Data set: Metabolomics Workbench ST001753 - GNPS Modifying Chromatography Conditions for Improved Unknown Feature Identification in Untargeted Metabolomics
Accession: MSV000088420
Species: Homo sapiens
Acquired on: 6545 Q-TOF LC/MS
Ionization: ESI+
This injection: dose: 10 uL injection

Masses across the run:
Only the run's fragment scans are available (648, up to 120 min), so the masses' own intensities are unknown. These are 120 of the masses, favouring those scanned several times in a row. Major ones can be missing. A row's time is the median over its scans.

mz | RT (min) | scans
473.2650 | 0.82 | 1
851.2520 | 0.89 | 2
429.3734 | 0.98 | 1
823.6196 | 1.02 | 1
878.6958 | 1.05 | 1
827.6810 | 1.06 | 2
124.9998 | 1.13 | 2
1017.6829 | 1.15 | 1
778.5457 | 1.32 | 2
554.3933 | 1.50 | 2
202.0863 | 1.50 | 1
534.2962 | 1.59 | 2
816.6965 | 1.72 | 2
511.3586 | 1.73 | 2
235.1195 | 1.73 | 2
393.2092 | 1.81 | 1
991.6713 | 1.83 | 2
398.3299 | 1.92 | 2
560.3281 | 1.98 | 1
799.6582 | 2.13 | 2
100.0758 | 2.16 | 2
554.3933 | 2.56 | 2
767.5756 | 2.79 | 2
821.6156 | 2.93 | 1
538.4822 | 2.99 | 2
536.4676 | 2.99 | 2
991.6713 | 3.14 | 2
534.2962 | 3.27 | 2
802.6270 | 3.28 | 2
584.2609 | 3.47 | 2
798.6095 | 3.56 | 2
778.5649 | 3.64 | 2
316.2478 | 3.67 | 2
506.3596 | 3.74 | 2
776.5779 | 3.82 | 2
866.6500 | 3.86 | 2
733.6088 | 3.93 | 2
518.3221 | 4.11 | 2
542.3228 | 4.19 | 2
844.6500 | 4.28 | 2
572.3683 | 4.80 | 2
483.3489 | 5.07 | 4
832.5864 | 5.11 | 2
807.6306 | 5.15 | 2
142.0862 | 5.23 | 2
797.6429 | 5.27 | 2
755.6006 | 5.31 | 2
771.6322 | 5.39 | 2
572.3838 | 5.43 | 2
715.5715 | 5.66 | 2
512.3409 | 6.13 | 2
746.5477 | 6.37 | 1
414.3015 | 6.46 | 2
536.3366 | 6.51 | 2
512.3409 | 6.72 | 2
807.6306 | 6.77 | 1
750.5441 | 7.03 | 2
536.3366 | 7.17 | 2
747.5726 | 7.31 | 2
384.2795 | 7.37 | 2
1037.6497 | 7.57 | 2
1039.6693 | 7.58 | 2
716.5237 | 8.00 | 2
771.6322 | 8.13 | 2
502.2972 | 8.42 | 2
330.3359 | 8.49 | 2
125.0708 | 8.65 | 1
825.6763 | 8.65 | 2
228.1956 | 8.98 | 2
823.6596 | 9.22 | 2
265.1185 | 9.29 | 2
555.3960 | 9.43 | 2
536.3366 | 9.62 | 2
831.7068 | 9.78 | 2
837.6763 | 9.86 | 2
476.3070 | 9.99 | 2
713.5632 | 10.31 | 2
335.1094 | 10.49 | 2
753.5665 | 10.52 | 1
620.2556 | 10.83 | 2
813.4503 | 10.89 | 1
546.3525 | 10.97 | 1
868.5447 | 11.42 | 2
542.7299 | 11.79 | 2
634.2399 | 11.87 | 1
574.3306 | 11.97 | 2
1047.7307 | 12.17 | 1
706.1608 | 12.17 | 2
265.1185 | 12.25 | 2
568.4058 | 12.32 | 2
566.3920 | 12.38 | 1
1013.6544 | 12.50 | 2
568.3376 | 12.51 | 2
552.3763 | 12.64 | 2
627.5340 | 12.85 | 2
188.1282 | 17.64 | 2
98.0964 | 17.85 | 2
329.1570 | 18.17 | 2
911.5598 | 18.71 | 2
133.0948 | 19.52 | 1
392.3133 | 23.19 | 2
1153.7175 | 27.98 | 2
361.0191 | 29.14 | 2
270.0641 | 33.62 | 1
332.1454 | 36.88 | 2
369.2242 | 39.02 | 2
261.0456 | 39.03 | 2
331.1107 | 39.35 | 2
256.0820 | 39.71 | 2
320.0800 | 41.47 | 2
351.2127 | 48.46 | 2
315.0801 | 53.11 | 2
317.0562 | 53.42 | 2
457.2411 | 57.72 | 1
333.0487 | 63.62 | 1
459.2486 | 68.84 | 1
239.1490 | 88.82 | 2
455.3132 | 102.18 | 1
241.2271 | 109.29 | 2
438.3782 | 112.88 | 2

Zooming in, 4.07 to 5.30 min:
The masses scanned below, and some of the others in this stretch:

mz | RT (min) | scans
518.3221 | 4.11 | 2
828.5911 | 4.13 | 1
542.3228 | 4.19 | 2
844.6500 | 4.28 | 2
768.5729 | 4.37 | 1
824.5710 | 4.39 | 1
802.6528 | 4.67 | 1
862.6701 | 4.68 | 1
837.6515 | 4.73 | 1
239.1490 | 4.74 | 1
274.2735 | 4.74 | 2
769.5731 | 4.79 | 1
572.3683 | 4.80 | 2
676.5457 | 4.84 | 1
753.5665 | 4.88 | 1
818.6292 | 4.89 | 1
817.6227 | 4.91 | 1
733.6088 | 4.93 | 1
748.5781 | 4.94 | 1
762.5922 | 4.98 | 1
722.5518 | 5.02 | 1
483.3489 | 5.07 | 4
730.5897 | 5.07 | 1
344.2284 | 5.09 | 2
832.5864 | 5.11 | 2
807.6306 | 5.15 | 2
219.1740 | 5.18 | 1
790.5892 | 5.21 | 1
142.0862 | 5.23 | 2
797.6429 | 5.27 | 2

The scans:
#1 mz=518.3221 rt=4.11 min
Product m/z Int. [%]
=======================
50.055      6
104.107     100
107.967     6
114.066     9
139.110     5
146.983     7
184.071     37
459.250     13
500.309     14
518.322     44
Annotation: Likely formula C26H48NO7P ([M+H]+, ion C26H49NO7P+). (p = 0.85). Likely class: Glycerophospholipids.
Peak formulas, by exact mass:
  518.322 C26H49NO7P+ (precursor)
  500.309 C26H47NO6P+ (H2O lost)
  459.250 C23H40O7P+ (C3H9N lost)
  146.983 C4H4O4P+
  104.107 C5H14NO+

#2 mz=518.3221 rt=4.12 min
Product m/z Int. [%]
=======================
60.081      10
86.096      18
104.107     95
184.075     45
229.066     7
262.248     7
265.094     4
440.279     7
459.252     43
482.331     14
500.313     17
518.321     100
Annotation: Likely the lipid LPC 16:0 (C24H50NO7P, [M+Na]+). Another ion of the same compound would help confirm this. (p = 0.70).
Peak formulas, by exact mass:
  518.321 C24H50NNaO7P+ (precursor)
  500.313 C24H48NNaO6P+ (H2O lost)
  440.279 C20H43NO7P+ (C4H7Na lost)
  104.107 C5H14NO+
  86.096 C5H12N+
  60.081 C3H10N+

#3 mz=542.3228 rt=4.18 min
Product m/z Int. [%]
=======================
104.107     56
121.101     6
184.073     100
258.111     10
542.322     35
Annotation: lysophosphatidylcholine; LPC 20:5; C28H48NO7P; [M+H]+.
Peak formulas, by exact mass:
  542.322 C28H49NO7P+ (precursor)
  121.101 C9H13+
  104.107 C5H14NO+

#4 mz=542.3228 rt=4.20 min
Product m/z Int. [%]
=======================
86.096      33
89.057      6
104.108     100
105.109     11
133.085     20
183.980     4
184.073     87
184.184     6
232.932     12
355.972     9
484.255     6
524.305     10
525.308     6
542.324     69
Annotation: Likely the lipid LPC 20:5 (C28H48NO7P, [M+H]+). (p = 0.79).
Peak formulas, by exact mass:
  542.324 C28H49NO7P+ (precursor)
  104.108 C5H14NO+
  86.096 C5H12N+

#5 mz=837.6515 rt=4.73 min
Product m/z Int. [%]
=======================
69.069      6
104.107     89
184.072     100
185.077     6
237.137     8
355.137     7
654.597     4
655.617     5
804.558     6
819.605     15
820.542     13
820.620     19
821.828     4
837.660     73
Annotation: Mass differences fit NH3 to 820.620. Low-mass fragments fit 104.107 C5H14NO+, 69.069 C5H9+.

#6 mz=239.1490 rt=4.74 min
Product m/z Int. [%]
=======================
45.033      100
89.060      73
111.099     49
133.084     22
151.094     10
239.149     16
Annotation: [M+H]+ of C10H22O6; probably pentaethylene glycol, OCCOCCOCCOCCOCCO or a near isomer. (p = 0.78). Likely class: Organooxygen compounds.
Chance of each structure for C10H22O6 [M+H]+:
  pentaethylene glycol, OCCOCCOCCOCCOCCO: 0.32
  something else: 0.68
Peak formulas, by exact mass:
  239.149 C10H23O6+ (precursor)
  89.060 C4H9O2+
  45.033 C2H5O+

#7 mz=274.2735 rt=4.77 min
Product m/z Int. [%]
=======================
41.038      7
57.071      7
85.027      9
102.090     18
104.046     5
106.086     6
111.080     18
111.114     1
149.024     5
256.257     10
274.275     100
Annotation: Tentative composition C16H36NO2+. (p = 0.85).
Peak formulas, by exact mass:
  274.275 C16H36NO2+ (precursor)
  111.080 C7H11O+
  106.086 C4H12NO2+
  102.090 C5H12NO+
  57.071 C4H9+
  41.038 C3H5+

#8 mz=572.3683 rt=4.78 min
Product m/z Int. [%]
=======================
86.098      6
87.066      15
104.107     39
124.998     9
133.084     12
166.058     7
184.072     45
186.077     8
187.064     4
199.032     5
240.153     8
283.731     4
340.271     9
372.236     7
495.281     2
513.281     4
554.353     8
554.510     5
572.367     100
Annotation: lysophosphatidylcholine; LPC 22:4; C30H54NO7P; [M+H]+. Double-bond position and branching are not determined.
Peak formulas, by exact mass:
  572.367 C30H55NO7P+ (precursor)
  104.107 C5H14NO+

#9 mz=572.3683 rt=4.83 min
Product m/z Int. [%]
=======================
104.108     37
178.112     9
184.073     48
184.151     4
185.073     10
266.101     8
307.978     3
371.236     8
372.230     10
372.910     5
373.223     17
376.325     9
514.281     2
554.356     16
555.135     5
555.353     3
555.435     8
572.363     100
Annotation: Tentative composition C28H56NNaO7P+. (p = 0.51).
Peak formulas, by exact mass:
  572.363 C28H56NNaO7P+ (precursor)
  554.356 C28H54NNaO6P+ (H2O lost)
  371.236 C20H36O4P+
  104.108 C5H14NO+

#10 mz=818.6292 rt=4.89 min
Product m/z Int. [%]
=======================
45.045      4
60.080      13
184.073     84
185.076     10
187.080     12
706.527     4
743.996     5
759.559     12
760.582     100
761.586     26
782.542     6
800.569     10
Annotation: Tentatively the lipid SM 43:7;O2 (C48H85N2O6P, [M+H]+). The selected precursor is its M+1 isotope peak. (p = 0.62)

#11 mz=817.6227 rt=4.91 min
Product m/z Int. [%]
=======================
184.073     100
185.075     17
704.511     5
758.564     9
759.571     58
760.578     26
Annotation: Likely formula C48H85N2O6P ([M+H]+, ion C48H86N2O6P+). (p = 0.71).
Peak formulas, by exact mass:
  760.578 C46H81O6P+•
  759.571 C46H80O6P+ (C2H6N2 lost)
  704.511 C45H71NO3P+

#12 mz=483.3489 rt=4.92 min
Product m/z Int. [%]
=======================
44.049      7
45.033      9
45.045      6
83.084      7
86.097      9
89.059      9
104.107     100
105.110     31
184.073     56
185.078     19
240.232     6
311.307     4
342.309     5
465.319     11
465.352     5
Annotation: Low-mass fragments fit 104.107 C5H14NO+, 89.059 C4H9O2+, 86.097 C5H12N+, 83.084 C6H11+, 45.033 C2H5O+, 44.049 C2H6N+.

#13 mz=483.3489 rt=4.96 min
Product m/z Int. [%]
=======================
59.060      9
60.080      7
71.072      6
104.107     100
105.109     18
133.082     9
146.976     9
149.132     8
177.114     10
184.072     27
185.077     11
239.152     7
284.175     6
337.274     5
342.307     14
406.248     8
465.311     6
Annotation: Low-mass fragments fit 149.132 C11H17+, 104.107 C5H14NO+, 60.080 C3H10N+, 59.060 C2H7N2+.

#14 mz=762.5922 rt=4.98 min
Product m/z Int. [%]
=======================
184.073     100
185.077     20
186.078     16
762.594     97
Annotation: Likely the lipid PC 34:1 (C42H82NO8P, [M+H]+). The selected precursor is its M+2 isotope peak. (p = 0.71)

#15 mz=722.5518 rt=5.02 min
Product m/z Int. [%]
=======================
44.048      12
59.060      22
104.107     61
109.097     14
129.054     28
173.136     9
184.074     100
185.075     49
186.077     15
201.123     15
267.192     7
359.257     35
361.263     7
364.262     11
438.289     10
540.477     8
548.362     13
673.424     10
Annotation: Low-mass fragments fit 104.107 C5H14NO+, 59.060 C2H7N2+, 44.048 C2H6N+.

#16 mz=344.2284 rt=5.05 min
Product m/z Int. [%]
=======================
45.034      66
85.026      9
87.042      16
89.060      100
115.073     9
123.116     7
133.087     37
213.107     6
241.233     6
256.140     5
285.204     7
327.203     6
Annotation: [M+NH4]+ of C14H30O8; probably heptaethylene glycol, OCCOCCOCCOCCOCCOCCOCCO or a near isomer. (p = 0.85). Likely class: Organooxygen compounds.
Chance of each structure for C14H30O8 [M+NH4]+:
  heptaethylene glycol, OCCOCCOCCOCCOCCOCCOCCO: 0.43
  something else: 0.57
Peak formulas, by exact mass:
  327.203 C14H31O8+ (NH3 lost)
  256.140 C9H22NO7+ (C5H12O lost)
  133.087 C6H13O3+
  123.116 C9H15+
  89.060 C4H9O2+
  45.034 C2H5O+

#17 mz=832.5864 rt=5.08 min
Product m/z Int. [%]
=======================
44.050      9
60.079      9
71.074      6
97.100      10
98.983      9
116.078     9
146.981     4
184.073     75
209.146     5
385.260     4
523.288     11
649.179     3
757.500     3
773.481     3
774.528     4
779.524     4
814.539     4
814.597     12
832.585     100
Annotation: Likely the lipid PC 40:7 (C48H82NO8P, [M+H]+). (p = 0.75).
Peak formulas, by exact mass:
  832.585 C48H83NO8P+ (precursor)
  98.983 H4O4P+
  97.100 C7H13+
  44.050 C2H6N+

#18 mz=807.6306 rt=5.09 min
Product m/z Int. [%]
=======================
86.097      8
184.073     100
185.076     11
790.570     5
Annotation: Tentative composition C45H89N2NaO6P+. Another ion of the same compound would help confirm this. (p = 0.53).
Peak formulas, by exact mass:
  86.097 C5H12N+

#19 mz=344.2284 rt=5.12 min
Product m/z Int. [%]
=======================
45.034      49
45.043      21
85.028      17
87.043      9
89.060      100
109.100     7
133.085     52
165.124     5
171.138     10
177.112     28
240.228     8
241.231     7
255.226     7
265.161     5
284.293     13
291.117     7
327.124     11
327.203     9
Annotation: [M+NH4]+ of C14H30O8: heptaethylene glycol, OCCOCCOCCOCCOCCOCCOCCO. (p = 0.93). Likely class: Organooxygen compounds.
Chance of each structure for C14H30O8 [M+NH4]+:
  heptaethylene glycol, OCCOCCOCCOCCOCCOCCOCCO: 0.93
  something else: 0.07
Peak formulas, by exact mass:
  327.203 C14H31O8+ (NH3 lost)
  177.112 C8H17O4+ (*CCOCCOCCOCCO)
  171.138 C10H19O2+
  133.085 C6H13O3+ (*CCOCCOCCO)
  89.060 C4H9O2+ (*CCOCCO)
  87.043 C4H7O2+
  85.028 C4H5O2+
  45.034 C2H5O+

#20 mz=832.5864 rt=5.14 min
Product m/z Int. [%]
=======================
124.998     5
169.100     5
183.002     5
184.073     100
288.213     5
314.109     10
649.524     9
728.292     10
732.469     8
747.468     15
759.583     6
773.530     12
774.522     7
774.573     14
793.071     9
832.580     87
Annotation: PC 40:7, C48H82NO8P, [M+H]+; phosphatidylcholine by its class-specific fragments. Sum composition; the individual chains are not resolved.
Peak formulas, by exact mass:
  832.580 C48H83NO8P+ (precursor)
  773.530 C45H76NO7P+•
  169.100 C6H18O3P+

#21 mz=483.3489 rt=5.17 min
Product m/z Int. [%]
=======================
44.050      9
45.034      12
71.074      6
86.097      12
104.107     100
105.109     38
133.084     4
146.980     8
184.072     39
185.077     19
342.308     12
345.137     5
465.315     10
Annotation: Low-mass fragments fit 104.107 C5H14NO+, 86.097 C5H12N+, 45.034 C2H5O+, 44.050 C2H6N+.

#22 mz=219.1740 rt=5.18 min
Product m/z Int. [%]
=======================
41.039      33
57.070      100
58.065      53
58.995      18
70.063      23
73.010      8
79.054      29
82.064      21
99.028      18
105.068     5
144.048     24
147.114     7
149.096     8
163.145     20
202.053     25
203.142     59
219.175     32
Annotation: Likely formula C15H22O ([M+H]+, ion C15H23O+). (p = 0.80).
Peak formulas, by exact mass:
  219.175 C15H23O+ (precursor)
  203.142 C14H19O+ (CH4 lost)
  149.096 C10H13O+ (C5H10 lost)
  79.054 C6H7+
  57.070 C4H9+
  41.039 C3H5+

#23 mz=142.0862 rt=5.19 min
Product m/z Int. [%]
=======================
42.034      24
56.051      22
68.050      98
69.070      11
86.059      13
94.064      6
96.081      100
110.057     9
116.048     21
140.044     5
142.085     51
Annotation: Likely formula C7H11NO2 ([M+H]+, ion C7H12NO2+). (p = 0.91).
Peak formulas, by exact mass:
  142.085 C7H12NO2+ (precursor)
  96.081 C6H10N+ (CH2O2 lost)
  94.064 C6H8N+ (CH4O2 lost)
  86.059 C4H8NO+ (C3H4O lost)
  69.070 C5H9+ (C2H3NO2 lost)
  68.050 C4H6N+ (C3H6O2 lost)
  42.034 C2H4N+

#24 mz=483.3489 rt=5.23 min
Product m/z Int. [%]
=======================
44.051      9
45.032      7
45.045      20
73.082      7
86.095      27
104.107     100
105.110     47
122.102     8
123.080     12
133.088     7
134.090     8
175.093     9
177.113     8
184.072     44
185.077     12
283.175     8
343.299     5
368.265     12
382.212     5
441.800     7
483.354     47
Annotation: Low-mass fragments fit 104.107 C5H14NO+, 86.095 C5H12N+, 45.032 C2H5O+, 44.051 C2H6N+.

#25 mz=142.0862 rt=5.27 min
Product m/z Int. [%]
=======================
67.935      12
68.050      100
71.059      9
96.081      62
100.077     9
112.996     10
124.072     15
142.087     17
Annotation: Tentative composition C7H12NO2+. This spectrum alone may not be enough to confirm it. (p = 0.79).
Peak formulas, by exact mass:
  142.087 C7H12NO2+ (precursor)
  96.081 C6H10N+ (CH2O2 lost)
  68.050 C4H6N+ (C3H6O2 lost)

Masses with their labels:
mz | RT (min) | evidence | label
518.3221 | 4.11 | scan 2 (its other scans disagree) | likely LPC 16:0, C24H50NO7P [M+Na]+
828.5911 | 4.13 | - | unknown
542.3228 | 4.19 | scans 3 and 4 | LPC 20:5, C28H48NO7P [M+H]+
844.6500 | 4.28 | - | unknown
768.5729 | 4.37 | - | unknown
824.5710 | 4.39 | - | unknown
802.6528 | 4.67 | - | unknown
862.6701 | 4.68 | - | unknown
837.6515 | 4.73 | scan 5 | unknown
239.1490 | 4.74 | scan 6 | likely pentaethylene glycol or an isomer, C10H22O6 [M+H]+, usually a lab contaminant
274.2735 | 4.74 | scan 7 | tentatively C16H36NO2+
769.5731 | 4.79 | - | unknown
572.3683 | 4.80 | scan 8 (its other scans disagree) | LPC 22:4, C30H54NO7P [M+H]+
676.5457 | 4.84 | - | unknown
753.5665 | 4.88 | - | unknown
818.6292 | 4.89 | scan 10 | perhaps an isotope peak of C48H86N2O6P+
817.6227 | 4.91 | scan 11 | probably C48H85N2O6P [M+H]+
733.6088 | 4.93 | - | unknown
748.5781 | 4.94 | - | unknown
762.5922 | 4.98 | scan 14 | perhaps an isotope peak of C42H83NO8P+
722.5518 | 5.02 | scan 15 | unknown
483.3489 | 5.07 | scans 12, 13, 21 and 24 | unknown
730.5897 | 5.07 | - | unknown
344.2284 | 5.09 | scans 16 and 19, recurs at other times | likely heptaethylene glycol or an isomer, C14H30O8 [M+NH4]+, usually a lab contaminant (perhaps background, or a peak's tail)
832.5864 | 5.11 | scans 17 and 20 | likely PC 40:7, C48H82NO8P [M+H]+
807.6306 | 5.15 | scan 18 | tentatively C45H89N2NaO6P+
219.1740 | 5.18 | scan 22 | probably C15H22O [M+H]+
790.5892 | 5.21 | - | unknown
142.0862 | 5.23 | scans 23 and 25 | probably C7H11NO2 [M+H]+
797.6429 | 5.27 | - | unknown